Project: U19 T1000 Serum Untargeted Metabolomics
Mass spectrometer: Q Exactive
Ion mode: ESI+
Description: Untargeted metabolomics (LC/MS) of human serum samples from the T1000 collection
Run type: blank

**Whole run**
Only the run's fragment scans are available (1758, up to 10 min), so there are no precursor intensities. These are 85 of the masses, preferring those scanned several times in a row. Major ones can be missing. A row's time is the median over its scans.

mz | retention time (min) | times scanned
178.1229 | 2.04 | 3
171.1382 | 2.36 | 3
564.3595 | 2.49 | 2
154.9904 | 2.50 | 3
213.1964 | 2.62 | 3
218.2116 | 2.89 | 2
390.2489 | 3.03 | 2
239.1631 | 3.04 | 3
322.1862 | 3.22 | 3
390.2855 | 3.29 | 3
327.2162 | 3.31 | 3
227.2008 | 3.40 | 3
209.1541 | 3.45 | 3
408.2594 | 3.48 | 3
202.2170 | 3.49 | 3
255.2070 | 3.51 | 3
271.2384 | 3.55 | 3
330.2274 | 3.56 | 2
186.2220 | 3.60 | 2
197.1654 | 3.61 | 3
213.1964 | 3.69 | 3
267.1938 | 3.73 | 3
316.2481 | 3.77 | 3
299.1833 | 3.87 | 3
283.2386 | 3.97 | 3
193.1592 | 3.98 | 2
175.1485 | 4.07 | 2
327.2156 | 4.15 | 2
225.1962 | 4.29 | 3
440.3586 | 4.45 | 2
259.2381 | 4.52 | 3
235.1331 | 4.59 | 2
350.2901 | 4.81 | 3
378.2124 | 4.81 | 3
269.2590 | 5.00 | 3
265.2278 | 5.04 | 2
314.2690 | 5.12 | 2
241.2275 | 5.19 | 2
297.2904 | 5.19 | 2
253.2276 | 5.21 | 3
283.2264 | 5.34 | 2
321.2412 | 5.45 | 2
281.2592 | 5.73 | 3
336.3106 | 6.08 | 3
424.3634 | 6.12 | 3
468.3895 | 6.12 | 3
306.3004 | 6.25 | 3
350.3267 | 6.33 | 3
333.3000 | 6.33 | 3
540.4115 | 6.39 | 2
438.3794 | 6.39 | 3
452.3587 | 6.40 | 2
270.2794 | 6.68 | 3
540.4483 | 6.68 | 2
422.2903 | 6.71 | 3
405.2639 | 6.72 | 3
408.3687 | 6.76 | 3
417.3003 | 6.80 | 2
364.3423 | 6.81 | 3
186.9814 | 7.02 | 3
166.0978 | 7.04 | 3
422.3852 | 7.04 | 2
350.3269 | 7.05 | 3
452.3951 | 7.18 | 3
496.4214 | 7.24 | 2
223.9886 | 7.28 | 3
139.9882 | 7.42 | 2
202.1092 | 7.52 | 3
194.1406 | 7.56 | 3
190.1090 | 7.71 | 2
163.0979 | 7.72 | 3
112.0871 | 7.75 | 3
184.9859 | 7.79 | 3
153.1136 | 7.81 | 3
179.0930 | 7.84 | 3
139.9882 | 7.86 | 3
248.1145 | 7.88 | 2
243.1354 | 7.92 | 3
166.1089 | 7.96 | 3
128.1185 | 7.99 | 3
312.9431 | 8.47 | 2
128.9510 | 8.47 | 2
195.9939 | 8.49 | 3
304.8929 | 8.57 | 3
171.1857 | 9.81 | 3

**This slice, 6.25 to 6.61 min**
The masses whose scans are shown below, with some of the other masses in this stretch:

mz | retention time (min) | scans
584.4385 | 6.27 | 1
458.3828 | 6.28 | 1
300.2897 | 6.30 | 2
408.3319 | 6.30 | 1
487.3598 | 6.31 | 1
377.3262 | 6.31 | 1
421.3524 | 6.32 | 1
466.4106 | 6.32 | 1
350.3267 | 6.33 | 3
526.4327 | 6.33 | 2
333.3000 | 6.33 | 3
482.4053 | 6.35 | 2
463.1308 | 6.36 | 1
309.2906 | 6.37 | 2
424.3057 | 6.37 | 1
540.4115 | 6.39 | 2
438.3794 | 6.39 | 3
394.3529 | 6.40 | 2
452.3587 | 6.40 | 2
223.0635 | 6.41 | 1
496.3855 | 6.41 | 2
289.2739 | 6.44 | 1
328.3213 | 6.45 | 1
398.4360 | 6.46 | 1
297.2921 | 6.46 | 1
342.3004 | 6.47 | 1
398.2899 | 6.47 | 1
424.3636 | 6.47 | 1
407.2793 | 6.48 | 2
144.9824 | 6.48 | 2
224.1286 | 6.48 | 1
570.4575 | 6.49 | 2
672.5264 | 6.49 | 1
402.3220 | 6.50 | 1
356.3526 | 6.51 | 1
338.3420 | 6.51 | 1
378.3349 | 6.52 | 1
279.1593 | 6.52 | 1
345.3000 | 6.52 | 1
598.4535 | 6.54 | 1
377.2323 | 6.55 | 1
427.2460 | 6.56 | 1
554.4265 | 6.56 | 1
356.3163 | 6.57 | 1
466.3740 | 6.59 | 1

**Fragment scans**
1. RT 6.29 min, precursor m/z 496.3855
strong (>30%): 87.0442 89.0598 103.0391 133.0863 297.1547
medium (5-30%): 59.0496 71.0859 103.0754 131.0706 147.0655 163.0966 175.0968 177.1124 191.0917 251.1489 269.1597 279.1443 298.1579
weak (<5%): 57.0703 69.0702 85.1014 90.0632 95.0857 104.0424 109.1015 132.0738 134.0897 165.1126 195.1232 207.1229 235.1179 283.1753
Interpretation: [M+NH4]+ of C25H50O8; a weak lead is CCCCCCCCCCCCCOCCOCCOCCOCCOCCOCC(=O)O or something close to it. Class: Carboxylic acids and derivatives.
Peak formulas, by exact mass: 297.1547 C12H25O8+ loss of C13H29N | 269.1597 C11H25O7+ | 251.1489 C11H23O6+ | 191.0917 C8H15O5+ | 177.1124 C8H17O4+ | 175.0968 C8H15O4+ | 163.0966 C7H15O4+ | 147.0655 C6H11O4+ | 133.0863 C6H13O3+ | 131.0706 C6H11O3+ | 103.0754 C5H11O2+ | 103.0391 C4H7O3+ | 89.0598 C4H9O2+ | 87.0442 C4H7O2+ | 71.0859 C5H11+ | 59.0496 C3H7O+ | 57.0703 C4H9+

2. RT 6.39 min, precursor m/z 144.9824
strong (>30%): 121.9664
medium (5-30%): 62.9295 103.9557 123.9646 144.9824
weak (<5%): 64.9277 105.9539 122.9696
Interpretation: Reads as inorganic or metal-containing ion.

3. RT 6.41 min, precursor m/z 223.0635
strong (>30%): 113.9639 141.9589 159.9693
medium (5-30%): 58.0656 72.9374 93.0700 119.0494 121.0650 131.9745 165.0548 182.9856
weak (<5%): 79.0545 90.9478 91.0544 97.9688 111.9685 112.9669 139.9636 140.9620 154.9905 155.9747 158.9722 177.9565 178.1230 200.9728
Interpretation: Reads as inorganic or metal-containing ion.

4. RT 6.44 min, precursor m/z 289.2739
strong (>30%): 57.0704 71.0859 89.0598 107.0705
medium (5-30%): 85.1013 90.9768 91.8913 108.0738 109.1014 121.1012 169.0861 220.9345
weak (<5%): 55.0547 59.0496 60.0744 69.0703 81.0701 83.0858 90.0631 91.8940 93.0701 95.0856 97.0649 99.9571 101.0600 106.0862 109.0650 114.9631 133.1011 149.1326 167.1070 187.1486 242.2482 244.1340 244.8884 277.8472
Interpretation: C17H37O3+; most likely C17H36O3 as [M+H]+. No structure assigned. Class: Organooxygen compounds.
Possible structures for C17H36O3 [M+H]+ (probability): 45% 2-(2-tridecoxyethoxy)ethanol, CCCCCCCCCCCCCOCCOCCO | 55% other
Peak formulas, by exact mass: 109.1014 C8H13+ | 107.0705 C4H11O3+ loss of C13H26 | 97.0649 C6H9O+ | 95.0856 C7H11+ | 85.1013 C6H13+ | 71.0859 C5H11+ | 59.0496 C3H7O+ | 57.0704 C4H9+

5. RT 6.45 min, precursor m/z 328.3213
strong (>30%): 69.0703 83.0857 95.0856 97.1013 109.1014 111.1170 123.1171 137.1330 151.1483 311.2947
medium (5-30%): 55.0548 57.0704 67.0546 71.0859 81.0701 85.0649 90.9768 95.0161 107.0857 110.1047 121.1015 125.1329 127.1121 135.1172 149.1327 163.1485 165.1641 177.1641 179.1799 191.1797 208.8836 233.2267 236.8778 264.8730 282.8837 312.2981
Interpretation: C20H42NO2+; most likely C20H38O2 as [M+NH4]+. No structure assigned.
Peak formulas, by exact mass: 311.2947 C20H39O2+ loss of NH3 | 233.2267 C17H29+ | 179.1799 C13H23+ | 177.1641 C13H21+ | 165.1641 C12H21+ | 163.1485 C12H19+ | 151.1483 C11H19+ | 149.1327 C11H17+ | 137.1330 C10H17+ | 135.1172 C10H15+ | 127.1121 C8H15O+ | 125.1329 C9H17+ | 111.1170 C8H15+ | 109.1014 C8H13+ | 107.0857 C8H11+ | 97.1013 C7H13+ | 95.0856 C7H11+ | 85.0649 C5H9O+ | 83.0857 C6H11+ | 81.0701 C6H9+ | 71.0859 C5H11+ | 69.0703 C5H9+ | 67.0546 C5H7+ | 57.0704 C4H9+ | 55.0548 C4H7+

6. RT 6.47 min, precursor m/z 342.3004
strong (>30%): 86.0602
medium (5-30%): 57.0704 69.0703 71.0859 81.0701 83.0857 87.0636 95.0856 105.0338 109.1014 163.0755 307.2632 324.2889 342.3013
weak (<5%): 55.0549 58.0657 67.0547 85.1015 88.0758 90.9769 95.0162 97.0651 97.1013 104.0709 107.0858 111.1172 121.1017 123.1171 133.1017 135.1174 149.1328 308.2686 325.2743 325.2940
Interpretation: C20H40NO3+; most likely C20H39NO3 as [M+H]+. No structure assigned.
Possible structures for C20H39NO3 [M+H]+ (probability): 13% GABA-C16:0, CCCCCCCCCCCCCCCC(=O)NCCCC(=O)O | 87% other
Peak formulas, by exact mass: 342.3013 precursor | 324.2889 C20H38NO2+ loss of H2O | 307.2632 C20H35O2+ loss of H2O + NH3 | 109.1014 C8H13+ | 105.0338 C7H5O+ | 104.0709 C4H10NO2+ | 97.1013 C7H13+ | 95.0856 C7H11+ | 88.0758 C4H10NO+ | 86.0602 C4H8NO+ | 83.0857 C6H11+ | 81.0701 C6H9+ | 71.0859 C5H11+ | 69.0703 C5H9+ | 57.0704 C4H9+

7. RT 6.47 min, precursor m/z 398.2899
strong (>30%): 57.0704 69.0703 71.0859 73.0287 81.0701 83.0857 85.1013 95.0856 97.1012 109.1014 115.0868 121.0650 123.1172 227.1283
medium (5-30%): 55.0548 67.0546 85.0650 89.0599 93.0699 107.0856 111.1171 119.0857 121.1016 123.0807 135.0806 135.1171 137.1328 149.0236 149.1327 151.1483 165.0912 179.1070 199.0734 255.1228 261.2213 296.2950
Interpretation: The ion is C22H40NO5+.
Peak formulas, by exact mass: 296.2950 C19H38NO+ loss of C3H2O4 | 261.2213 C18H29O+ loss of C4H11NO4 | 255.1228 C13H19O5+ loss of C9H21N | 227.1283 C12H19O4+ loss of C10H21NO | 179.1070 C11H15O2+ | 165.0912 C10H13O2+ | 151.1483 C11H19+ | 149.1327 C11H17+ | 149.0236 C8H5O3+ | 137.1328 C10H17+ | 135.1171 C10H15+ | 135.0806 C9H11O+ | 123.0807 C8H11O+ | 121.0650 C8H9O+ | 119.0857 C9H11+ | 111.1171 C8H15+ | 109.1014 C8H13+ | 107.0856 C8H11+ | 97.1012 C7H13+ | 95.0856 C7H11+ | 93.0699 C7H9+ | 85.1013 C6H13+ | 85.0650 C5H9O+ | 83.0857 C6H11+ | 81.0701 C6H9+ | 73.0287 C3H5O2+ | 71.0859 C5H11+ | 69.0703 C5H9+ | 67.0546 C5H7+ | 57.0704 C4H9+ | 55.0548 C4H7+

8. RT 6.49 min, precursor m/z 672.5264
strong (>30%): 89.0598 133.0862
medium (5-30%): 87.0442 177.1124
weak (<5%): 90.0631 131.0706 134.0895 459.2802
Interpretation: C34H74NO11+; most likely C34H70O11 as [M+NH4]+. No structure assigned. Class: Organooxygen compounds.
Possible structures for C34H70O11 [M+NH4]+ (probability): 28% CCCCCCCCCCCCCCOCCOCCOCCOCCOCCOCCOCCOCCOCCOCCO | 5% CCCCCCCCCCCCC(C)OCCOCCOCCOCCOCCOCCOCCOCCOCCOCCO (in silico) | 67% other
Peak formulas, by exact mass: 177.1124 C8H17O4+ | 133.0862 C6H13O3+ | 89.0598 C4H9O2+ | 87.0442 C4H7O2+

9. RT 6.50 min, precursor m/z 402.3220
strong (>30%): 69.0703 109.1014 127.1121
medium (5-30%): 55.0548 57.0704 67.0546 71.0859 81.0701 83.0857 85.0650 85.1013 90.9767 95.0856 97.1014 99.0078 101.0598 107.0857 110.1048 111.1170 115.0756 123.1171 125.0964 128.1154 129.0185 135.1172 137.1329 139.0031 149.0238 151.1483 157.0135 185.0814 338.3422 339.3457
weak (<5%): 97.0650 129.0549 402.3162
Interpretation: Ranked ion formulas (unconfirmed): C22H44NO5+ 0.77. If C22H44NO5+: fragment formulas: 185.0814 C9H13O4+, 151.1483 C11H19+, 137.1329 C10H17+, 135.1172 C10H15+, 129.0549 C6H9O3+, 129.0185 C5H5O4+, 127.1121 C8H15O+, 125.0964 C8H13O+, 115.0756 C6H11O2+, 111.1170 C8H15+, 109.1014 C8H13+, 107.0857 C8H11+, 101.0598 C5H9O2+, 99.0078 C4H3O3+, 97.1014 C7H13+, 97.0650 C6H9O+, 95.0856 C7H11+, 85.1013 C6H13+, 85.0650 C5H9O+, 83.0857 C6H11+, 81.0701 C6H9+, 71.0859 C5H11+, 69.0703 C5H9+, 67.0546 C5H7+, 57.0704 C4H9+, 55.0548 C4H7+. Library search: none.

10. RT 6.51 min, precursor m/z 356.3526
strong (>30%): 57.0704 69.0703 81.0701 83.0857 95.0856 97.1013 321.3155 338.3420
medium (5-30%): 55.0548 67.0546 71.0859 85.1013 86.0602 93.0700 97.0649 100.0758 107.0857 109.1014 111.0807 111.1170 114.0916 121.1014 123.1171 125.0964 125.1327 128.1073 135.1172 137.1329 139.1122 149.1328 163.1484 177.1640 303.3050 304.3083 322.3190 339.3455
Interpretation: C22H46NO2+; most likely C22H45NO2 as [M+H]+. No structure assigned. Class: Fatty Acyls.
Peak formulas, by exact mass: 338.3420 C22H44NO+ loss of H2O | 321.3155 C22H41O+ loss of H2O + NH3 | 303.3050 C22H39+ loss of 2 H2O + NH3 | 177.1640 C13H21+ | 163.1484 C12H19+ | 149.1328 C11H17+ | 139.1122 C9H15O+ | 137.1329 C10H17+ | 135.1172 C10H15+ | 128.1073 C7H14NO+ | 125.1327 C9H17+ | 125.0964 C8H13O+ | 114.0916 C6H12NO+ | 111.1170 C8H15+ | 111.0807 C7H11O+ | 109.1014 C8H13+ | 107.0857 C8H11+ | 100.0758 C5H10NO+ | 97.1013 C7H13+ | 97.0649 C6H9O+ | 95.0856 C7H11+ | 93.0700 C7H9+ | 86.0602 C4H8NO+ | 85.1013 C6H13+ | 83.0857 C6H11+ | 81.0701 C6H9+ | 71.0859 C5H11+ | 69.0703 C5H9+ | 67.0546 C5H7+ | 57.0704 C4H9+ | 55.0548 C4H7+

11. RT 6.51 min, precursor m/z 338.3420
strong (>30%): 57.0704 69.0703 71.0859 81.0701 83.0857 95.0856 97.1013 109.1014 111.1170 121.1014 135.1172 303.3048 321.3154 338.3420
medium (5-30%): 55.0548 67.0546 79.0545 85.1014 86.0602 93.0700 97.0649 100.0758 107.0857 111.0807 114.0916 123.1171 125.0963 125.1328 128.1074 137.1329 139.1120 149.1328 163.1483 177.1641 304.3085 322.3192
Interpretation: Appears at about the same time as scan 10, and together they fit one molecule, C22H45NO2, as [M+H]+ there and [M+H-H2O]+ here. Without that clue: [M+H]+ of FA 22:1 amide, C22H43NO; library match, given at the level the spectrum supports. Compound class: fatty acid amide.
Peak formulas, by exact mass: 338.3420 precursor | 321.3154 C22H41O+ loss of NH3 | 303.3048 C22H39+ loss of H2O + NH3 | 177.1641 C13H21+ | 163.1483 C12H19+ | 149.1328 C11H17+ | 139.1120 C9H15O+ loss of C13H29N | 137.1329 C10H17+ | 135.1172 C10H15+ | 128.1074 C7H14NO+ | 125.1328 C9H17+ | 125.0963 C8H13O+ | 114.0916 C6H12NO+ | 111.1170 C8H15+ | 111.0807 C7H11O+ | 109.1014 C8H13+ | 107.0857 C8H11+ | 100.0758 C5H10NO+ | 97.1013 C7H13+ | 97.0649 C6H9O+ | 95.0856 C7H11+ | 93.0700 C7H9+ | 86.0602 C4H8NO+ | 85.1014 C6H13+ | 83.0857 C6H11+ | 81.0701 C6H9+ | 79.0545 C6H7+ | 71.0859 C5H11+ | 69.0703 C5H9+ | 67.0546 C5H7+ | 57.0704 C4H9+ | 55.0548 C4H7+

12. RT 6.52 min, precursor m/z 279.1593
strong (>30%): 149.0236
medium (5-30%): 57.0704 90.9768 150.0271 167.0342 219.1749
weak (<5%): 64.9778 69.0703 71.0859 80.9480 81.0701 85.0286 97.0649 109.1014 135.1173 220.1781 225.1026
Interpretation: C16H23O4+; most likely C16H22O4 as [M+H]+. No structure assigned. Class: Benzene and substituted derivatives.
Possible structures for C16H22O4 [M+H]+ (probability): 16% MEHP, CCCCC(CC)COC(=O)c1ccccc1C(=O)O | 12% Octyl hydrogen phthalate, CCCCCCCCOC(=O)c1ccccc1C(=O)O | 10% Dibutyl phthalate, CCCCOC(=O)c1ccccc1C(=O)OCCCC | 10% Di-tert-butyl phthalate, CC(C)(C)OC(=O)c1ccccc1C(=O)OC(C)(C)C | 6% Diisobutyl phthalate, CC(C)COC(=O)c1ccccc1C(=O)OCC(C)C | 46% other
Peak formulas, by exact mass: 167.0342 C8H7O4+ loss of C8H16 | 149.0236 C8H5O3+ loss of C8H18O | 71.0859 C5H11+ | 57.0704 C4H9+

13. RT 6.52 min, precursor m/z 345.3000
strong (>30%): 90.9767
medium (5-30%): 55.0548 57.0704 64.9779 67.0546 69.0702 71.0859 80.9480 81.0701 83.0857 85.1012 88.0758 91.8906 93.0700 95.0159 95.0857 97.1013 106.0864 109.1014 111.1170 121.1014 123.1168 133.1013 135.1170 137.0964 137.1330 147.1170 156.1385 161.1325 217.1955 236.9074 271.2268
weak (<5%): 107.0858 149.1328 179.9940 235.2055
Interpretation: C20H41O4+; most likely C20H40O4 as [M+H]+. No structure assigned. Much of the strong signal is not assigned to this ion.

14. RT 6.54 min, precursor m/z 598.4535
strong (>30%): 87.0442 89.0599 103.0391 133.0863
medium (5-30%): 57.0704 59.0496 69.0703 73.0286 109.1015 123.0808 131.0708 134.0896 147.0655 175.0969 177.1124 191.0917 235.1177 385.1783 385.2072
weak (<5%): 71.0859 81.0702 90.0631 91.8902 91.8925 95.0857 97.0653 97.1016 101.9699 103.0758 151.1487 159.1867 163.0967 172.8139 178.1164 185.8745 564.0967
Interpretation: C30H64NO10+; most likely C30H60O10 as [M+NH4]+. No structure assigned. Class: Carboxylic acids and derivatives.
Peak formulas, by exact mass: 385.2072 C16H33O10+ | 235.1177 C10H19O6+ | 191.0917 C8H15O5+ | 177.1124 C8H17O4+ | 175.0969 C8H15O4+ | 163.0967 C7H15O4+ | 147.0655 C6H11O4+ | 133.0863 C6H13O3+ | 131.0708 C6H11O3+ | 123.0808 C8H11O+ | 109.1015 C8H13+ | 103.0758 C5H11O2+ | 103.0391 C4H7O3+ | 95.0857 C7H11+ | 89.0599 C4H9O2+ | 87.0442 C4H7O2+ | 81.0702 C6H9+ | 73.0286 C3H5O2+ | 71.0859 C5H11+ | 69.0703 C5H9+ | 59.0496 C3H7O+ | 57.0704 C4H9+

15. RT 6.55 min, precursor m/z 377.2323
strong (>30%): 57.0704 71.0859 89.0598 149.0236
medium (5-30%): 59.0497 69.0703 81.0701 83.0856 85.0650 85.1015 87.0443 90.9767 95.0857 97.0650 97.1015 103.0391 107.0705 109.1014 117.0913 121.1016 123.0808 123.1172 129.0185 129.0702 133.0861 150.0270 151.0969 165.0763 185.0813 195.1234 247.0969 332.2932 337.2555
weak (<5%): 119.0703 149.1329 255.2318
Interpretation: C22H33O5+; most likely C22H32O5 as [M+H]+. No structure assigned.
Peak formulas, by exact mass: 247.0969 C14H15O4+ loss of C8H18O | 195.1234 C8H19O5+ loss of C14H14 | 185.0813 C9H13O4+ loss of C13H20O | 165.0763 C6H13O5+ | 151.0969 C6H15O4+ | 149.1329 C11H17+ | 149.0236 C8H5O3+ | 129.0702 C10H9+ | 129.0185 C5H5O4+ | 123.0808 C8H11O+ | 119.0703 C5H11O3+ | 117.0913 C6H13O2+ | 109.1014 C8H13+ | 107.0705 C4H11O3+ | 103.0391 C4H7O3+ | 97.1015 C7H13+ | 97.0650 C6H9O+ | 95.0857 C7H11+ | 87.0443 C4H7O2+ | 85.1015 C6H13+ | 85.0650 C5H9O+ | 83.0856 C6H11+ | 81.0701 C6H9+ | 71.0859 C5H11+ | 69.0703 C5H9+ | 59.0497 C3H7O+ | 57.0704 C4H9+

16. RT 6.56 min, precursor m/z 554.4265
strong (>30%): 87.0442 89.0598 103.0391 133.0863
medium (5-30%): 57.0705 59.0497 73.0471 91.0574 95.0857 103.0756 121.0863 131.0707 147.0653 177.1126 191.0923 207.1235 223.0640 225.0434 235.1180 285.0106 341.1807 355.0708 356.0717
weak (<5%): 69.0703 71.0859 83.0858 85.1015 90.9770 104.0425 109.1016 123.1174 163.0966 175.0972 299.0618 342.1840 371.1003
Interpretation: C28H60NO9+; most likely C28H56O9 as [M+NH4]+. No structure assigned. Class: Carboxylic acids and derivatives.
Peak formulas, by exact mass: 341.1807 C14H29O9+ | 235.1180 C10H19O6+ | 207.1235 C9H19O5+ | 191.0923 C8H15O5+ | 177.1126 C8H17O4+ | 175.0972 C8H15O4+ | 147.0653 C6H11O4+ | 133.0863 C6H13O3+ | 131.0707 C6H11O3+ | 109.1016 C8H13+ | 103.0756 C5H11O2+ | 103.0391 C4H7O3+ | 95.0857 C7H11+ | 89.0598 C4H9O2+ | 87.0442 C4H7O2+ | 71.0859 C5H11+ | 69.0703 C5H9+ | 59.0497 C3H7O+ | 57.0705 C4H9+

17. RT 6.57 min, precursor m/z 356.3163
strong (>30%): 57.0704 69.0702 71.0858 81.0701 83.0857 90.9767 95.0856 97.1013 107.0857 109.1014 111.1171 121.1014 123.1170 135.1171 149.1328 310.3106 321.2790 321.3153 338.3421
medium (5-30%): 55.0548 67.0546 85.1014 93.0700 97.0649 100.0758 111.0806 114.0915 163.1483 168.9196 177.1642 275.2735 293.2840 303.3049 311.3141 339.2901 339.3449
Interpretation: C21H42NO3+; most likely C21H41NO3 as [M+H]+. No structure assigned.
Peak formulas, by exact mass: 339.2901 C21H39O3+ loss of NH3 | 321.2790 C21H37O2+ loss of H2O + NH3 | 310.3106 C20H40NO+ loss of CH2O2 | 293.2840 C20H37O+ loss of CH5NO2 | 275.2735 C20H35+ | 177.1642 C13H21+ | 163.1483 C12H19+ | 149.1328 C11H17+ | 135.1171 C10H15+ | 114.0915 C6H12NO+ | 111.1171 C8H15+ | 111.0806 C7H11O+ | 109.1014 C8H13+ | 107.0857 C8H11+ | 100.0758 C5H10NO+ | 97.1013 C7H13+ | 97.0649 C6H9O+ | 95.0856 C7H11+ | 93.0700 C7H9+ | 85.1014 C6H13+ | 83.0857 C6H11+ | 81.0701 C6H9+ | 71.0858 C5H11+ | 69.0702 C5H9+ | 67.0546 C5H7+ | 57.0704 C4H9+ | 55.0548 C4H7+

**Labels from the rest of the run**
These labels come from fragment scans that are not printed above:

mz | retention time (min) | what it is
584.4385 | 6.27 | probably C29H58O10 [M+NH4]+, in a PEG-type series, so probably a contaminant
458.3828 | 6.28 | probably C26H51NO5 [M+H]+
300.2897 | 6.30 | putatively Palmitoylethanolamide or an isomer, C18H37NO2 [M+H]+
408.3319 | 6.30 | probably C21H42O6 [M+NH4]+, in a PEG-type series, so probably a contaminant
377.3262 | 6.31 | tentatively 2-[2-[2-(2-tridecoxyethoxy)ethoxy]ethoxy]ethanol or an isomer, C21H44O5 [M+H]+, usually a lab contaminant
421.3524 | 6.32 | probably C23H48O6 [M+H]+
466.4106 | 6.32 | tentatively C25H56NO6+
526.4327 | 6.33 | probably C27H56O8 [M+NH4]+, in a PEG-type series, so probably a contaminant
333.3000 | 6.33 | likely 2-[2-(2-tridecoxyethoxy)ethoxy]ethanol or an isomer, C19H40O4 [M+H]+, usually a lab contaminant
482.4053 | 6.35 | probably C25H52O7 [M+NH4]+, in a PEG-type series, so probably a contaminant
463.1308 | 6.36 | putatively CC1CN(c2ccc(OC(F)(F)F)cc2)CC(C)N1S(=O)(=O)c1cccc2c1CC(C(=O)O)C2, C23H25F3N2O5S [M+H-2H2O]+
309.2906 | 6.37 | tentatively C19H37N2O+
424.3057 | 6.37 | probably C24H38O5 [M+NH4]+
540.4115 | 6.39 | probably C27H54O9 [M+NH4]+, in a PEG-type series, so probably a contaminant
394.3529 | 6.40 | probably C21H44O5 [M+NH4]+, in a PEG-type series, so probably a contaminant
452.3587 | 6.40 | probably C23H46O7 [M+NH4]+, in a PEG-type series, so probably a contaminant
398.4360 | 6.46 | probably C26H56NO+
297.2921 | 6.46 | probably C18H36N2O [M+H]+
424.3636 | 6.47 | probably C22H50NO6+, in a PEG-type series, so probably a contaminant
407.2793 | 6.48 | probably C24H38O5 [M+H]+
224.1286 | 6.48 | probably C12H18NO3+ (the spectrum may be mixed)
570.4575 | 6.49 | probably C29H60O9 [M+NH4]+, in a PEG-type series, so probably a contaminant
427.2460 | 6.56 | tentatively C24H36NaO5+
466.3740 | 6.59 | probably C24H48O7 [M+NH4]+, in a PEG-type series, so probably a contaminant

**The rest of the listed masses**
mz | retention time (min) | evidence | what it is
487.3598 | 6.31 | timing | probably [M+Na]+ of the molecule that gives 482.4053 (C25H52O7), in a PEG-type series, so probably a contaminant
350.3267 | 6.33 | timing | probably [M+NH4]+ of the molecule that gives 333.3000 (likely 2-[2-(2-tridecoxyethoxy)ethoxy]ethanol or an isomer), usually a lab contaminant
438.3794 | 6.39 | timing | probably [M+NH4]+ of the molecule that gives 421.3524 (C23H48O6)
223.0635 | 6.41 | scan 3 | probably an inorganic or metal-containing ion
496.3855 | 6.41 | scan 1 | tentatively CCCCCCCCCCCCCOCCOCCOCCOCCOCCOCC(=O)O or an isomer, C25H50O8 [M+NH4]+, usually a lab contaminant
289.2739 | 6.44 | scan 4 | probably C17H36O3 [M+H]+
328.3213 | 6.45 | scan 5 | probably C20H38O2 [M+NH4]+
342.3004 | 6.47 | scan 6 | probably C20H39NO3 [M+H]+
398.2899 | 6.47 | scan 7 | C22H40NO5+
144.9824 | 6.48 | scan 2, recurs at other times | probably an inorganic or metal-containing ion (perhaps background, or a peak's tail)
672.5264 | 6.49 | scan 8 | probably C34H70O11 [M+NH4]+, in a PEG-type series, so probably a contaminant
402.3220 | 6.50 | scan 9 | not assigned
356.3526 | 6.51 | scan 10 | probably C22H45NO2 [M+H]+
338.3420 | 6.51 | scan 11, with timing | putatively FA 22:1 amide, C22H43NO [M+H]+, usually a lab contaminant, though it may just be [M+H-H2O]+ of the molecule that gives 356.3526 (C22H45NO2)
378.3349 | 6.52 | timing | probably [M+Na]+ of the molecule that gives 356.3526 (C22H45NO2)
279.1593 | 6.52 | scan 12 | probably C16H22O4 [M+H]+
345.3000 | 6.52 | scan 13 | probably C20H40O4 [M+H]+ (the spectrum may be mixed)
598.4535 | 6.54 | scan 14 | probably C30H60O10 [M+NH4]+, in a PEG-type series, so probably a contaminant
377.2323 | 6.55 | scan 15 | probably C22H32O5 [M+H]+
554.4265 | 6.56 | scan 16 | probably C28H56O9 [M+NH4]+, in a PEG-type series, so probably a contaminant
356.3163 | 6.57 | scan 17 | probably C21H41NO3 [M+H]+

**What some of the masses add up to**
- At 6.32 min, 2 masses probably come from one molecule, C23H48O6: 421.3524 [M+H]+ and 438.3794 [M+NH4]+.
- At 6.33 min, 2 masses probably come from one molecule, likely 2-[2-(2-tridecoxyethoxy)ethoxy]ethanol or an isomer (C19H40O4), usually a lab contaminant: 333.3000 [M+H]+ and 350.3267 [M+NH4]+.
- At 6.35 min, 2 masses probably come from one molecule, C25H52O7, in a PEG-type series, so probably a contaminant: 482.4053 [M+NH4]+ and 487.3598 [M+Na]+.
- At 6.51 min, 2 masses probably come from one molecule, C22H45NO2: 356.3526 [M+H]+ and 378.3349 [M+Na]+.